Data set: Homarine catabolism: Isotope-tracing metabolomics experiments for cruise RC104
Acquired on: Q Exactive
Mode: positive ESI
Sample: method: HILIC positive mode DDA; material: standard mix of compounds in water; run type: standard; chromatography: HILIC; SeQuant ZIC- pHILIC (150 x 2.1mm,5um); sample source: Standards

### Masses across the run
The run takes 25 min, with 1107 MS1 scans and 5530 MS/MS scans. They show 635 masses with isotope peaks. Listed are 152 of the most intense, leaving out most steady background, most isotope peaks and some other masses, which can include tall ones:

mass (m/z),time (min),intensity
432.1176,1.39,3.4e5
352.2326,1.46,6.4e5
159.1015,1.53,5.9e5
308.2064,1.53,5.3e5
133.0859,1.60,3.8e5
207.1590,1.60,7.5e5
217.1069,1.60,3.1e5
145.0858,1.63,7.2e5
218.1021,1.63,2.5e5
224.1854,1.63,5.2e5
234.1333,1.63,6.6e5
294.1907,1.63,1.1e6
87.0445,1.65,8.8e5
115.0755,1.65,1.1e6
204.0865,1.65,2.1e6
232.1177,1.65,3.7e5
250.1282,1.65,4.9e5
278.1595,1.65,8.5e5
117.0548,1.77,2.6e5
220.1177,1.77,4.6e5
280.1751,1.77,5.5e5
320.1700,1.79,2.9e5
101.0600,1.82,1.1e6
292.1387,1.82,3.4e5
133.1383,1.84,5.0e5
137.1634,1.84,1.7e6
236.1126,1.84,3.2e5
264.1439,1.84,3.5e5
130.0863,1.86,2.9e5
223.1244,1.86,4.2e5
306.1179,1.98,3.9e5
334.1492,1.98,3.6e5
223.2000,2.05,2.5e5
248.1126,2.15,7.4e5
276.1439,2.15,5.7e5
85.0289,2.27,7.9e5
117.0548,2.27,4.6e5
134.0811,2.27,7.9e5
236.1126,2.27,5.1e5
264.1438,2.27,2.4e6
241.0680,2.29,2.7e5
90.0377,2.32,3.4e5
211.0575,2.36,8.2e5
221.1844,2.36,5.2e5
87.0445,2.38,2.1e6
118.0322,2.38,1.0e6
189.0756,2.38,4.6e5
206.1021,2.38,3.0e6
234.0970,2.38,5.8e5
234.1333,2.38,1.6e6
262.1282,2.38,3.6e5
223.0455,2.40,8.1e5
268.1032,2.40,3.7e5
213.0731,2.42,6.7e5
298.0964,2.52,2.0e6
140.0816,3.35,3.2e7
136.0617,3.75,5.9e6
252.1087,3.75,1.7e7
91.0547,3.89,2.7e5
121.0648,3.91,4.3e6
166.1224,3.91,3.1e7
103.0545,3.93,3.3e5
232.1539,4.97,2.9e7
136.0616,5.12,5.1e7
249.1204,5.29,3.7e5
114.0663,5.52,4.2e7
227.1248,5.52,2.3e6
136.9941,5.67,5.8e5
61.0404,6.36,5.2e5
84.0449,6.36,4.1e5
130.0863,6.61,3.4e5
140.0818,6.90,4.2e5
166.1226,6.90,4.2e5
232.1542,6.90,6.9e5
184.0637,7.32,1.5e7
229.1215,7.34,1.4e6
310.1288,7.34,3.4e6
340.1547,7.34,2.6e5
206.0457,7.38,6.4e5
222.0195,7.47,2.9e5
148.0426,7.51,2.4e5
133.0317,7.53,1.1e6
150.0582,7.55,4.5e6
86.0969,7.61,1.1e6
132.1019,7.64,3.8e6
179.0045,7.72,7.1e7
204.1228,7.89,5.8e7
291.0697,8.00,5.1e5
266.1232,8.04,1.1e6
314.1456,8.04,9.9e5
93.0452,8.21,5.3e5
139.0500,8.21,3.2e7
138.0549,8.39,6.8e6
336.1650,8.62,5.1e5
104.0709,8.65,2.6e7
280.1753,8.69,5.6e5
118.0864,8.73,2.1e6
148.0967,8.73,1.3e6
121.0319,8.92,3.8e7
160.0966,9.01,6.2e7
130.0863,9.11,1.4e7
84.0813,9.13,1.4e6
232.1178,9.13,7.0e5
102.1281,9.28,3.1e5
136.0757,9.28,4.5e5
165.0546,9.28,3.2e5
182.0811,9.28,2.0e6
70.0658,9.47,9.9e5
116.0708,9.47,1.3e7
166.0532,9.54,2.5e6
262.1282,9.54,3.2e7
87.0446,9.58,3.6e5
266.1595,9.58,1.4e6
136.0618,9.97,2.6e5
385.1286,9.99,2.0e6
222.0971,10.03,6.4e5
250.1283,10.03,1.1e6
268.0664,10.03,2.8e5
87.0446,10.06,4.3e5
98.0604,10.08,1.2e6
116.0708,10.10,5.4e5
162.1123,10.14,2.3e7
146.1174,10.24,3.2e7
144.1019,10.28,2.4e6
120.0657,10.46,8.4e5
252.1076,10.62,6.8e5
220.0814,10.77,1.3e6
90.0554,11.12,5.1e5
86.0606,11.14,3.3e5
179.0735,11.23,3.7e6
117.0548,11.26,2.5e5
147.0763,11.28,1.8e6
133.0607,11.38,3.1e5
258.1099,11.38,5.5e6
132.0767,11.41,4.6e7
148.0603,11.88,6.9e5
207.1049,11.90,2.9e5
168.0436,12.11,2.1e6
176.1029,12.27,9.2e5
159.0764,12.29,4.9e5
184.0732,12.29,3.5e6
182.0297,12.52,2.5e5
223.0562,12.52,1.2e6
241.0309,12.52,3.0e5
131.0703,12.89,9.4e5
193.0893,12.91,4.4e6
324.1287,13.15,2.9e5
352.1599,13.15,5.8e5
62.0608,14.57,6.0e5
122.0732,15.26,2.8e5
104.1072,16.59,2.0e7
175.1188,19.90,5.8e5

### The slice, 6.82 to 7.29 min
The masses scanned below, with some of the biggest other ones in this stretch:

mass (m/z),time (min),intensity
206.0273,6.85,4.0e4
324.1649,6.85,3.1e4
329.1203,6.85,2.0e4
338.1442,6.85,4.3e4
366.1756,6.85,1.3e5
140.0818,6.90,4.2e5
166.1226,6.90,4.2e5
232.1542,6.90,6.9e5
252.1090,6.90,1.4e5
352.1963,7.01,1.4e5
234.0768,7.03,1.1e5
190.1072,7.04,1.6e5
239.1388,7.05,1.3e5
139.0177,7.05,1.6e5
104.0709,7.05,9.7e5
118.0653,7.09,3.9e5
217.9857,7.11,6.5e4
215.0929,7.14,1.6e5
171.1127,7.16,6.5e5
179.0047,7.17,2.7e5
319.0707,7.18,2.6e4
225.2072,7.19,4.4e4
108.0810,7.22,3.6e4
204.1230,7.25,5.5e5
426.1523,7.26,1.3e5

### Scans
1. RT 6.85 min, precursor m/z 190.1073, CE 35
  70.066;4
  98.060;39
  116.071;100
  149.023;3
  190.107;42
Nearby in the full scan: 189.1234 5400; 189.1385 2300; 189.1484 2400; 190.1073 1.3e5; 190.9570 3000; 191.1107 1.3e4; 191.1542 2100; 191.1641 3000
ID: Ion formula C8H16NO4+; adduct and structure open.
Peak assignments: 98.060: C5H8NO+ (loss of C3H8O3); 116.071: C5H10NO2+ (loss of C3H6O2); 190.107: C8H16NO4+ (precursor)

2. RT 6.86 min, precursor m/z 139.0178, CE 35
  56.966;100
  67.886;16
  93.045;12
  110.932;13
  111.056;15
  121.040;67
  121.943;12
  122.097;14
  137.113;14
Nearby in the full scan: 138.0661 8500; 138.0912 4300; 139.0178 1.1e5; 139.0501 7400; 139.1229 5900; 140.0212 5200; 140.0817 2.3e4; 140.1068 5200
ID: No annotation.

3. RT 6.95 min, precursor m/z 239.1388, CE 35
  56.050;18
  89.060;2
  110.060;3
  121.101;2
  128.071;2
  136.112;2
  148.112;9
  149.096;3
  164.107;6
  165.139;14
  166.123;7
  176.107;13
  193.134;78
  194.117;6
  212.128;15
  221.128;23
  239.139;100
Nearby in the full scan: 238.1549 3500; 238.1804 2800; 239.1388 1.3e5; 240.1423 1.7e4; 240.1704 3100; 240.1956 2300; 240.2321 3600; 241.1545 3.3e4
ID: Ion formula C12H19N2O3+; adduct and structure open.
Peak assignments: 56.050: C3H6N+; 148.112: C10H14N+ (loss of C2H5NO3); 164.107: C10H14NO+ (loss of C2H5NO2); 165.139: C10H17N2+ (loss of C2H2O3); 166.123: C10H16NO+ (loss of C2H3NO2); 176.107: C11H14NO+ (loss of CH5NO2); 193.134: C11H17N2O+ (loss of CH2O2); 194.117: C11H16NO2+ (loss of CH3NO); 212.128: C11H18NO3+ (loss of HCN); 221.128: C12H17N2O2+ (loss of H2O); 239.139: C12H19N2O3+ (precursor)

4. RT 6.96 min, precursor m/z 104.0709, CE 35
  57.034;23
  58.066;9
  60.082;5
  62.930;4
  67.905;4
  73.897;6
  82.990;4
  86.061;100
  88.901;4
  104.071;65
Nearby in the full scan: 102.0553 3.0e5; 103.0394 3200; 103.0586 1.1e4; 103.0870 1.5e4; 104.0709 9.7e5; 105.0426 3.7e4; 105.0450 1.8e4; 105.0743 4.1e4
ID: Likely 3-aminoisobutanoic acid, CC(CN)C(=O)O (C4H9NO2, [M+H]+).
Peak assignments: 57.034: C3H5O+ (loss of CH5NO); 58.066: C3H8N+ (loss of CH2O2); 60.082: C3H10N+ (loss of CO2); 86.061: C4H8NO+ (loss of H2O); 104.071: C4H10NO2+ (precursor)
Structure candidates for C4H9NO2 [M+H]+, most likely first: 3-aminoisobutanoic acid, CC(CN)C(=O)O, p=0.79; none of these, p=0.21

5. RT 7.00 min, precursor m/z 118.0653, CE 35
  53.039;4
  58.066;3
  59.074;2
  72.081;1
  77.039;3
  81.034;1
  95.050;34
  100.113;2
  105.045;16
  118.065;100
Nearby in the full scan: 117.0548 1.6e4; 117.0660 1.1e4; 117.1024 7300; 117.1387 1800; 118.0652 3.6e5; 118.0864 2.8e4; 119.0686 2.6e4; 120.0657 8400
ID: Tentative composition C8H8N+.

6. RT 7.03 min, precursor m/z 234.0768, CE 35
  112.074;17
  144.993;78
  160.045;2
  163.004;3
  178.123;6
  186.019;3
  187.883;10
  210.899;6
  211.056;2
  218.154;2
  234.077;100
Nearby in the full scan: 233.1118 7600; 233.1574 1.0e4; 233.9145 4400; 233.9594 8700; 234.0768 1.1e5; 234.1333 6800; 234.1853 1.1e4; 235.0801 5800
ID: Tentatively C[N+](C)(CCO)CCCS(=O)(=O)[O-] (C7H17NO4S, [M+Na]+).
Peak assignments: 112.074: C4H11NNaO+; 144.993: C3H6NaO3S+ (loss of C4H11NO); 163.004: C3H8NaO4S+ (loss of C4H9N); 234.077: C7H17NNaO4S+ (precursor)
Structure candidates for C7H17NO4S [M+Na]+, most likely first: C[N+](C)(CCO)CCCS(=O)(=O)[O-], p=0.54; none of these, p=0.46

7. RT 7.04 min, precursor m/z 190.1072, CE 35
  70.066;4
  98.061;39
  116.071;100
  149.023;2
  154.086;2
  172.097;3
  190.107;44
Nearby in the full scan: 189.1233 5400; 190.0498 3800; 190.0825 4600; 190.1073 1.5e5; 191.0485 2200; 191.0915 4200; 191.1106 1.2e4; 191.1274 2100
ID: Ion formula C8H16NO4+; adduct and structure open.
Peak assignments: 98.061: C5H8NO+ (loss of C3H8O3); 116.071: C5H10NO2+ (loss of C3H6O2); 190.107: C8H16NO4+ (precursor)

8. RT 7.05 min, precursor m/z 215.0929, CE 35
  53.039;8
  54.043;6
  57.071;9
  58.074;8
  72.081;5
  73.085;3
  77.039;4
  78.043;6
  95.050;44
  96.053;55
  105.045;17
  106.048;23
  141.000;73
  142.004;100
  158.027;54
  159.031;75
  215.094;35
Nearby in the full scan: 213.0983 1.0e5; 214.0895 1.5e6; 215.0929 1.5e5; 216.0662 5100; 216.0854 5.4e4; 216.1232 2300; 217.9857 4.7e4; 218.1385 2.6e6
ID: Losses from the precursor: C4H8 to 159.031. By mass alone: 105.045 C6H5N2+, 95.050 C6H7O+.

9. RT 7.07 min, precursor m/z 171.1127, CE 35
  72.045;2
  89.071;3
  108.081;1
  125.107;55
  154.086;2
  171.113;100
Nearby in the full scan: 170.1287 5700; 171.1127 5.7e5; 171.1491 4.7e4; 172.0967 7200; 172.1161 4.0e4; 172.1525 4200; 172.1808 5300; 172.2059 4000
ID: C8H15N2O2+; most likely C8H14N2O2 as [M+H]+. No structure assigned. Likely class: Carboxylic acids and derivatives.
Peak assignments: 89.071: C3H9N2O+ (loss of C5H6O); 125.107: C7H13N2+ (loss of CH2O2); 171.113: C8H15N2O2+ (precursor)

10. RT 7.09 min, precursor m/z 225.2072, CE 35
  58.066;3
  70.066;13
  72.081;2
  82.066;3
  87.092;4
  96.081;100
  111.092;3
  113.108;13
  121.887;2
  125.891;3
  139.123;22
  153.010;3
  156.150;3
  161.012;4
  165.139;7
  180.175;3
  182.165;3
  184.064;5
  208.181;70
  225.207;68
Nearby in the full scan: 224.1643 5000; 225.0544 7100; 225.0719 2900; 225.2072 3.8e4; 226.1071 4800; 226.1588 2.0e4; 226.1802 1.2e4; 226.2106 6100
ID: C12H25N4+; most likely C12H24N4 as [M+H]+. No structure assigned.
Peak assignments: 70.066: C4H8N+; 87.092: C4H11N2+; 96.081: C6H10N+; 113.108: C6H13N2+; 139.123: C8H15N2+ (loss of C4H10N2); 165.139: C10H17N2+ (loss of C2H8N2); 208.181: C12H22N3+ (loss of NH3); 225.207: C12H25N4+ (precursor)
Structure candidates for C12H24N4 [M+H]+, most likely first: CC1CC2NC(C)NC3NC(C)CC(N1)C23, p=0.14; 5,12-dimethyl-1,4,8,11-tetrazacyclotetradeca-4,11-diene, CC1=NCCNCCC(C)=NCCNCC1, p=0.10; CC1CC2NC(C)CC3NC(C)CC(N1)N32, p=0.04; none of these, p=0.72

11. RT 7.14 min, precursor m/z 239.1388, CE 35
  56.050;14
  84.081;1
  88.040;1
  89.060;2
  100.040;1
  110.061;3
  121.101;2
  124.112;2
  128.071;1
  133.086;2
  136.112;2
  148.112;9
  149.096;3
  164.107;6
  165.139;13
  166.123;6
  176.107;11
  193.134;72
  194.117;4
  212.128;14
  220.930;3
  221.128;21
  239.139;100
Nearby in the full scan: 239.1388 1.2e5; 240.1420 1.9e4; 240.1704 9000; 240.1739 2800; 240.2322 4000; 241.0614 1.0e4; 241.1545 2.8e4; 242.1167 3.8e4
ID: Ion formula C12H19N2O3+; adduct and structure open.
Peak assignments: 56.050: C3H6N+; 110.061: C6H8NO+; 148.112: C10H14N+ (loss of C2H5NO3); 149.096: C10H13O+ (loss of C2H6N2O2); 164.107: C10H14NO+ (loss of C2H5NO2); 165.139: C10H17N2+ (loss of C2H2O3); 166.123: C10H16NO+ (loss of C2H3NO2); 176.107: C11H14NO+ (loss of CH5NO2); 193.134: C11H17N2O+ (loss of CH2O2); 194.117: C11H16NO2+ (loss of CH3NO); 212.128: C11H18NO3+ (loss of HCN); 221.128: C12H17N2O2+ (loss of H2O); 239.139: C12H19N2O3+ (precursor)

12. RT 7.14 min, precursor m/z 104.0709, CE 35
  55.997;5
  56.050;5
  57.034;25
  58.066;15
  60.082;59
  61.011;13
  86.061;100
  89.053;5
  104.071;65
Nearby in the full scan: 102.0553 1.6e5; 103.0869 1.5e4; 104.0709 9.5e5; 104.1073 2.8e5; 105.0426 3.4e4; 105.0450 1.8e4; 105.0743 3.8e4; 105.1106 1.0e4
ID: Likely 3-aminoisobutanoic acid, CC(CN)C(=O)O (C4H9NO2, [M+H]+).
Peak assignments: 56.050: C3H6N+ (loss of CH4O2); 57.034: C3H5O+ (loss of CH5NO); 58.066: C3H8N+ (loss of CH2O2); 60.082: C3H10N+ (loss of CO2); 86.061: C4H8NO+ (loss of H2O); 104.071: C4H10NO2+ (precursor)
Structure candidates for C4H9NO2 [M+H]+, most likely first: 3-aminoisobutanoic acid, CC(CN)C(=O)O, p=0.76; none of these, p=0.24

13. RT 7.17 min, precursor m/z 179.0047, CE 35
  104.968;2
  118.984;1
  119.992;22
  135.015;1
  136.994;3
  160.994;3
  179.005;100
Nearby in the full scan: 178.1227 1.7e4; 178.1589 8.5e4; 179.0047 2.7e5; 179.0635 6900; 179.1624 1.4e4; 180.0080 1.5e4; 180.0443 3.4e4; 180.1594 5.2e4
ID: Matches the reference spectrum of Arsenobetaine. Formula C5H11AsO2, ion [M+H]+, structure C[As+](C)(C)CC(=O)[O-]. No standard was run, so an isomer is possible.

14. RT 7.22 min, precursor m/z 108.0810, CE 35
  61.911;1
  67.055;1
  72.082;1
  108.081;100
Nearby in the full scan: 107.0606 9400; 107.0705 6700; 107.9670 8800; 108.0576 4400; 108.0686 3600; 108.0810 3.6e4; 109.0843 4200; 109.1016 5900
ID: Tentative composition C7H10N+.

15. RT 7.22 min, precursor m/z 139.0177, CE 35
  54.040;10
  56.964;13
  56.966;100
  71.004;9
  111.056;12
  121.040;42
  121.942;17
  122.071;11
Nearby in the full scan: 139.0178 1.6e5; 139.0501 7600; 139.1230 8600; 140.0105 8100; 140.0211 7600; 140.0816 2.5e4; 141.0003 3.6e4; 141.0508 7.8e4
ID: Probably not a sample metabolite as such: calcium adduct ion, CaC4H7N2O+. This scan alone may not settle the call.

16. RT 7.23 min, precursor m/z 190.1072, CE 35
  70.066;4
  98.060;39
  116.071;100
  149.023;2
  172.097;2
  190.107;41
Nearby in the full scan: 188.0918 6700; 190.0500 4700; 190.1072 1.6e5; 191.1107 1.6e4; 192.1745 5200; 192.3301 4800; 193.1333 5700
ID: Ion formula C8H16NO4+; adduct and structure open. Likely class: Carboxylic acids and derivatives.
Peak assignments: 70.066: C4H8N+; 98.060: C5H8NO+ (loss of C3H8O3); 116.071: C5H10NO2+ (loss of C3H6O2); 190.107: C8H16NO4+ (precursor)

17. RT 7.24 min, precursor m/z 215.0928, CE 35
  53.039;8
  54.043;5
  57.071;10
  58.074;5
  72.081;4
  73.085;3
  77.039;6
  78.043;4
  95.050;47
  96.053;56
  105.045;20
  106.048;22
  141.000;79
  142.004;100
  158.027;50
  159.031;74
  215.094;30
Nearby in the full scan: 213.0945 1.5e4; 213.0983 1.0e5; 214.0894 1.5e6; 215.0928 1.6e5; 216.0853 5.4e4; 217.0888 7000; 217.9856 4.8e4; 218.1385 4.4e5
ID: Losses from the precursor: C4H8 to 159.031. By mass alone: 105.045 C6H5N2+, 95.050 C6H7O+, 77.039 C6H5+.

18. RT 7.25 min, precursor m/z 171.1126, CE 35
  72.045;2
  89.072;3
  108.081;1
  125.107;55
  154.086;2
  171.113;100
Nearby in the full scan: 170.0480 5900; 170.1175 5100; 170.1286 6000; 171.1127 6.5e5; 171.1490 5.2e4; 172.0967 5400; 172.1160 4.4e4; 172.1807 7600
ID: C8H15N2O2+; most likely C8H14N2O2 as [M+H]+. No structure assigned.
Peak assignments: 89.072: C3H9N2O+ (loss of C5H6O); 125.107: C7H13N2+ (loss of CH2O2); 171.113: C8H15N2O2+ (precursor)

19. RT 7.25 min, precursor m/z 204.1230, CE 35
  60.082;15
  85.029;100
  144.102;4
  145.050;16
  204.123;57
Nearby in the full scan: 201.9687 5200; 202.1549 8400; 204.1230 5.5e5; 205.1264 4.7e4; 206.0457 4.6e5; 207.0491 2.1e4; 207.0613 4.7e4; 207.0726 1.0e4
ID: Ion formula C9H18NO4+; adduct and structure open. Likely class: Carboxylic acids and derivatives.
Peak assignments: 60.082: C3H10N+; 85.029: C4H5O2+; 145.050: C6H9O4+ (loss of C3H9N); 204.123: C9H18NO4+ (precursor)

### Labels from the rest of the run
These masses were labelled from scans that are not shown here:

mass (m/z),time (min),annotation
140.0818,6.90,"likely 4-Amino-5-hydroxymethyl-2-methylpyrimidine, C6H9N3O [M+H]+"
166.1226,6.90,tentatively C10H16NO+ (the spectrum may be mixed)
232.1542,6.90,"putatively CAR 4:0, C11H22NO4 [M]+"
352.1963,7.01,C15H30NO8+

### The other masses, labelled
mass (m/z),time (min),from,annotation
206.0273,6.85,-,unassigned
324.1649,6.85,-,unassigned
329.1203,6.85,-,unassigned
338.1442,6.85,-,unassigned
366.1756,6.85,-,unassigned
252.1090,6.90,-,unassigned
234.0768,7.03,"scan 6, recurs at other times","tentatively C[N+](C)(CCO)CCCS(=O)(=O)[O-], C7H17NO4S [M+Na]+, usually a lab contaminant (perhaps background, or a peak's tail)"
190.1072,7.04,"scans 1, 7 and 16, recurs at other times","C8H16NO4+ (perhaps background, or a peak's tail)"
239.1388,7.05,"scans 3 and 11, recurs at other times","C12H19N2O3+ (perhaps background, or a peak's tail)"
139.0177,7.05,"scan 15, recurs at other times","probably a calcium adduct ion (perhaps background, or a peak's tail)"
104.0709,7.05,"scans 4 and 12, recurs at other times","likely 3-aminoisobutanoic acid, C4H9NO2 [M+H]+ (perhaps background, or a peak's tail)"
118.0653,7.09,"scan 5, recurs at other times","tentatively C8H8N+ (perhaps background, or a peak's tail)"
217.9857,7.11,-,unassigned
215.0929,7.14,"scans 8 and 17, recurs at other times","unassigned (perhaps background, or a peak's tail)"
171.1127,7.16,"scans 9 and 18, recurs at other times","probably C8H14N2O2 [M+H]+ (perhaps background, or a peak's tail)"
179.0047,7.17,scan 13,"putatively Arsenobetaine, C5H11AsO2 [M+H]+"
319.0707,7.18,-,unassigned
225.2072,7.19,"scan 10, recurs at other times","probably C12H24N4 [M+H]+ (perhaps background, or a peak's tail)"
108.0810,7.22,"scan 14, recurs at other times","tentatively C7H10N+ (perhaps background, or a peak's tail)"
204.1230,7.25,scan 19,C9H18NO4+
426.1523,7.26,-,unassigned